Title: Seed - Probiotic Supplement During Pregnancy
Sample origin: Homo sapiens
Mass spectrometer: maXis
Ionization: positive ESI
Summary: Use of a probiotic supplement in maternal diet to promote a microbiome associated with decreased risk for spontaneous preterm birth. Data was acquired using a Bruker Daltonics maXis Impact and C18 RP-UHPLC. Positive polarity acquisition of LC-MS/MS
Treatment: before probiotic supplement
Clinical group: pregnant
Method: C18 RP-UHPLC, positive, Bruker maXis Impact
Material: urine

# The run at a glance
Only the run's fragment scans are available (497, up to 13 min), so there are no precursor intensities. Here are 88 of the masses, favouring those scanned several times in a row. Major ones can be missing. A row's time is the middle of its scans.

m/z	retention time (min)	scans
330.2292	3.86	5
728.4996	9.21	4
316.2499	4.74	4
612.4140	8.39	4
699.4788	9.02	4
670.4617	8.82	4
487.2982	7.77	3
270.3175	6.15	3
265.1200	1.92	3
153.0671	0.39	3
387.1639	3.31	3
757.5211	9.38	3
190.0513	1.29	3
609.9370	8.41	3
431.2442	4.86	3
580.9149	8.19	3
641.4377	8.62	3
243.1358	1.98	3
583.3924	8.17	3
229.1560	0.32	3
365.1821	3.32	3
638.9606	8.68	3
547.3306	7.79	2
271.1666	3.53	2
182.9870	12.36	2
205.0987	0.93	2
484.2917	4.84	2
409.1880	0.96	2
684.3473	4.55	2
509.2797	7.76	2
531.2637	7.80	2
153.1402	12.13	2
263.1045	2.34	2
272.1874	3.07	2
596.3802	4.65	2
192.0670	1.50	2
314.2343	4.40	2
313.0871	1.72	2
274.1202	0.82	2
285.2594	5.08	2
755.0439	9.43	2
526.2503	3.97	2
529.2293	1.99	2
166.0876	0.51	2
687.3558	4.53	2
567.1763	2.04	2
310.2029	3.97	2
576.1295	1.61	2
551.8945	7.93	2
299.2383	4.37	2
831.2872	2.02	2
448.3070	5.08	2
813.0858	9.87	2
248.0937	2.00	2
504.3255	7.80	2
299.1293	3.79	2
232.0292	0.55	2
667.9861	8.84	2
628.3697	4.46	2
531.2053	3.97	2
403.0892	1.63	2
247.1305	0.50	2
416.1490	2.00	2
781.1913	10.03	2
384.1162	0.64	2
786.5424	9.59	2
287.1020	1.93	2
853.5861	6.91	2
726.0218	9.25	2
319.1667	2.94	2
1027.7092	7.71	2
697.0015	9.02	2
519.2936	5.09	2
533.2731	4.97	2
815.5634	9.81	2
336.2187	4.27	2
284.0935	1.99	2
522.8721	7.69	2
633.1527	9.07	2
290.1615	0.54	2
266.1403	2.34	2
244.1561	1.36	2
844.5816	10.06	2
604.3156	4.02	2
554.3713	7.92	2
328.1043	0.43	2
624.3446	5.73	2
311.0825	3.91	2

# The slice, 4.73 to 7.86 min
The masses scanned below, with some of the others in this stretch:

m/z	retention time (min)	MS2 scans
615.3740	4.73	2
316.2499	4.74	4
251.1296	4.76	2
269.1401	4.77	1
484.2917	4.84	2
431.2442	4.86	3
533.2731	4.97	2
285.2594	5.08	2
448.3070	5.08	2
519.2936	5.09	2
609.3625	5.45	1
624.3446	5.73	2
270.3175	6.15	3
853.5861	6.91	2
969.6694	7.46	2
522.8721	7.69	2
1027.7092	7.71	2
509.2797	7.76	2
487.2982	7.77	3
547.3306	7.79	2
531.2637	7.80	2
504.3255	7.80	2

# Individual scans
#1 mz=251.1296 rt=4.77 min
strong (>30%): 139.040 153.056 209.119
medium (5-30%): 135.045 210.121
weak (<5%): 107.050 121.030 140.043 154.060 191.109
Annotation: Ion C14H19O4+, likely [M+H]+ of C14H18O4; structure open. Estimated probability 0.79.
Peaks: 121.030: C7H5O2+; 135.045: C8H7O2+; 139.040: C7H7O3+; 153.056: C8H9O3+; 209.119: C12H17O3+

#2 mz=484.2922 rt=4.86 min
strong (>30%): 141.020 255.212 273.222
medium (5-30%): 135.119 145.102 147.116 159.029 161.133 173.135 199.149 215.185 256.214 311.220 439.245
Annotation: Likely Androsterone glucuronide, CC12CCC3C(CCC4CC(OC5OC(C(=O)O)C(O)C(O)C5O)CCC43C)C1CCC2=O or a close isomer (C25H38O8, [M+NH4]+). Estimated probability 0.72.
Peaks: 141.020: C6H5O4+; 145.102: C11H13+; 159.029: C6H7O5+; 161.133: C12H17+; 173.135: C13H17+; 199.149: C15H19+; 255.212: C19H27+; 273.222: C19H29O+

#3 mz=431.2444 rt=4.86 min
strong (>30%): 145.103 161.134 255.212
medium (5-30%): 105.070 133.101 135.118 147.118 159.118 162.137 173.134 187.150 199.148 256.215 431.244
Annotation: Elutes with scan 2, and the two masses fit one molecule, C25H38O8, as [M+NH4]+ there and [M+H-2H2O]+ here. Likely Androsterone glucuronide, CC12CCC3C(CCC4CC(OC5OC(C(=O)O)C(O)C(O)C5O)CCC43C)C1CCC2=O or a close isomer (C25H38O8, [M+H-2H2O]+). Estimated probability 0.82.
Peaks: 105.070: C8H9+; 133.101: C10H13+; 135.118: C10H15+; 145.103: C11H13+; 147.118: C11H15+; 159.118: C12H15+; 161.134: C12H17+; 173.134: C13H17+; 187.150: C14H19+; 199.148: C15H19+; 255.212: C19H27+; 431.244: precursor

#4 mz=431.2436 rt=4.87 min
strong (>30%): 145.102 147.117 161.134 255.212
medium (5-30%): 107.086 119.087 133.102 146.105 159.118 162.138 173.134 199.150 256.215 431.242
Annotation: Elutes with scan 2, and together they fit one molecule, C25H38O8, as [M+NH4]+ there and [M+H-2H2O]+ here. Likely Androsterone glucuronide, CC12CCC3C(CCC4CC(OC5OC(C(=O)O)C(O)C(O)C5O)CCC43C)C1CCC2=O or a close isomer (C25H38O8, [M+H-2H2O]+). Estimated probability 0.82. Class: Steroids and steroid derivatives.
Peaks: 107.086: C8H11+; 119.087: C9H11+; 133.102: C10H13+; 145.102: C11H13+; 147.117: C11H15+; 159.118: C12H15+; 161.134: C12H17+; 173.134: C13H17+; 199.150: C15H19+; 255.212: C19H27+; 431.242: precursor

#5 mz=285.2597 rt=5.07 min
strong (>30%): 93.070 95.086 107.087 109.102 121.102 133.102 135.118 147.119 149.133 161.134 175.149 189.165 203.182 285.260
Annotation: [M+H-2H2O]+ of C21H36O2; best candidate, uncertain: pregnanediol, CC(O)C1CCC2C3CCC4CC(O)CCC4(C)C3CCC12C. Estimated probability 0.52.
Peaks: 93.070: C7H9+; 95.086: C7H11+; 107.087: C8H11+; 109.102: C8H13+; 121.102: C9H13+; 133.102: C10H13+; 135.118: C10H15+; 147.119: C11H15+; 149.133: C11H17+; 161.134: C12H17+; 175.149: C13H19+; 189.165: C14H21+; 203.182: C15H23+; 285.260: precursor
Possible structures for C21H36O2 [M+H-2H2O]+ (probability): 0.52 pregnanediol, CC(O)C1CCC2C3CCC4CC(O)CCC4(C)C3CCC12C; 0.48 something else

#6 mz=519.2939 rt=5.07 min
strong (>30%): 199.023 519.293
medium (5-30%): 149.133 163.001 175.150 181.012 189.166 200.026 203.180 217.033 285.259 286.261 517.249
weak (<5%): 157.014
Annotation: Likely Pregnanediol glucuronide, CC(O)C1CCC2C3CCC4CC(OC5OC(C(=O)O)C(O)C(O)C5O)CCC4(C)C3CCC12C or a close isomer (C27H44O8, [M+Na]+). Estimated probability 0.72.
Peaks: 149.133: C11H17+; 157.014: C6H5O5+; 163.001: C6H4NaO4+; 175.150: C13H19+; 181.012: C6H6NaO5+; 189.166: C14H21+; 199.023: C6H8NaO6+; 217.033: C6H10NaO7+; 519.293: precursor

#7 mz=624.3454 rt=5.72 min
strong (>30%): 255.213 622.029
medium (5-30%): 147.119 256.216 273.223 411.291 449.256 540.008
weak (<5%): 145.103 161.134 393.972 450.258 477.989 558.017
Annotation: Best ion formula, uncertain: C32H50NO11+. This spectrum alone may not be enough to confirm it.

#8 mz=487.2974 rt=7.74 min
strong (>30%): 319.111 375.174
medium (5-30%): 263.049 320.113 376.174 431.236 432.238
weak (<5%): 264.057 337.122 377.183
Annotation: [M+H]+ of C29H43O4P; best candidate, uncertain: CC(C)(C)c1cc2c(c(C(C)(C)C)c1)OP(=O)(O)Oc1c(cc(C(C)(C)C)cc1C(C)(C)C)C2. A better scan would help confirm this. Estimated probability 0.50.
Peaks: 319.111: C17H20O4P+; 375.174: C21H28O4P+; 431.236: C25H36O4P+
Possible structures for C29H43O4P [M+H]+ (probability): 0.50 CC(C)(C)c1cc2c(c(C(C)(C)C)c1)OP(=O)(O)Oc1c(cc(C(C)(C)C)cc1C(C)(C)C)C2; 0.50 something else

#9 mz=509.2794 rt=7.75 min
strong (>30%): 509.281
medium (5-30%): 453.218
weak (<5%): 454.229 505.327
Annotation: Appears at about the same time as scan 8, and together they fit one molecule, C29H43O4P, as [M+H]+ there and [M+Na]+ here. So this ion is probably C29H43NaO4P+.
Peaks: 453.218: C25H35NaO4P+; 509.281: precursor

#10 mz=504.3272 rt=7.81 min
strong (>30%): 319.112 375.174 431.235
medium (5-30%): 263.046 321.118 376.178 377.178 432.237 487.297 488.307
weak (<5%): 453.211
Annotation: Comes out with scan 8, and the two masses fit one molecule, C29H43O4P, as [M+H]+ there and [M+NH4]+ here. The ion is then C29H47NO4P+.
Peaks: 263.046: C13H12O4P+; 319.112: C17H20O4P+; 375.174: C21H28O4P+; 431.235: C25H36O4P+; 487.297: C29H44O4P+

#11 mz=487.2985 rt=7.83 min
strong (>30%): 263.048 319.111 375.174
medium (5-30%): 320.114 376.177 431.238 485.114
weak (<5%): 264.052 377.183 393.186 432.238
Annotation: [M+H]+ of C29H43O4P; best candidate, uncertain: CC(C)(C)c1cc2c(c(C(C)(C)C)c1)OP(=O)(O)Oc1c(cc(C(C)(C)C)cc1C(C)(C)C)C2. Estimated probability 0.58.
Peaks: 263.048: C13H12O4P+; 319.111: C17H20O4P+; 375.174: C21H28O4P+; 431.238: C25H36O4P+
Possible structures for C29H43O4P [M+H]+ (probability): 0.58 CC(C)(C)c1cc2c(c(C(C)(C)C)c1)OP(=O)(O)Oc1c(cc(C(C)(C)C)cc1C(C)(C)C)C2; 0.42 something else

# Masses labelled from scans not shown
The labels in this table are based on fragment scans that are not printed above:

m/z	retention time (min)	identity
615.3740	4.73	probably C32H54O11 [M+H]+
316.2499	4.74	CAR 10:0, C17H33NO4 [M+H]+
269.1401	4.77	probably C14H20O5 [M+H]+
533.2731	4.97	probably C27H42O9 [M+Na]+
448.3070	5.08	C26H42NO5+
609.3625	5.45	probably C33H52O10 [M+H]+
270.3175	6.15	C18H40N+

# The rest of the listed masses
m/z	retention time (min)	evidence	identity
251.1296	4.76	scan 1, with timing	probably [M+H-H2O]+ of the molecule that gives 269.1401 (C14H20O5)
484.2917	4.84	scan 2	likely Androsterone glucuronide or an isomer, C25H38O8 [M+NH4]+
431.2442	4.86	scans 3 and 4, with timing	probably [M+H-2H2O]+ of the molecule that gives 484.2917 (likely Androsterone glucuronide or an isomer)
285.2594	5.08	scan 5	tentatively pregnanediol, C21H36O2 [M+H-2H2O]+
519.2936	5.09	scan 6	likely Pregnanediol glucuronide or an isomer, C27H44O8 [M+Na]+
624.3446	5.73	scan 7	tentatively C32H50NO11+
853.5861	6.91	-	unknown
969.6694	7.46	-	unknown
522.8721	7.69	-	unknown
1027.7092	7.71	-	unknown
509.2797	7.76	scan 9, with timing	probably [M+Na]+ of the molecule that gives 487.2982 (C29H43O4P), usually a lab contaminant
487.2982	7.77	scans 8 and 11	tentatively CC(C)(C)c1cc2c(c(C(C)(C)C)c1)OP(=O)(O)Oc1c(cc(C(C)(C)C)cc1C(C)(C)C)C2, C29H43O4P [M+H]+, usually a lab contaminant
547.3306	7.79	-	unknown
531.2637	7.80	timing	probably [M+2Na-H]+ of the molecule that gives 487.2982 (C29H43O4P), usually a lab contaminant
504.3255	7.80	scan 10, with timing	probably [M+NH4]+ of the molecule that gives 487.2982 (C29H43O4P), usually a lab contaminant

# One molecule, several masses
- At 4.77 min, 2 masses probably come from one molecule, C14H20O5: 269.1401 [M+H]+ and 251.1296 [M+H-H2O]+.
- At 4.84 min, 2 masses probably come from one molecule, likely Androsterone glucuronide or an isomer (C25H38O8): 484.2917 [M+NH4]+ and 431.2442 [M+H-2H2O]+.
- At 7.77 min, 4 masses probably come from one molecule, tentatively CC(C)(C)c1cc2c(c(C(C)(C)C)c1)OP(=O)(O)Oc1c(cc(C(C)(C)C)cc1C(C)(C)C)C2 (C29H43O4P), usually a lab contaminant: 487.2982 [M+H]+, 509.2797 [M+Na]+, 504.3255 [M+NH4]+ and 531.2637 [M+2Na-H]+.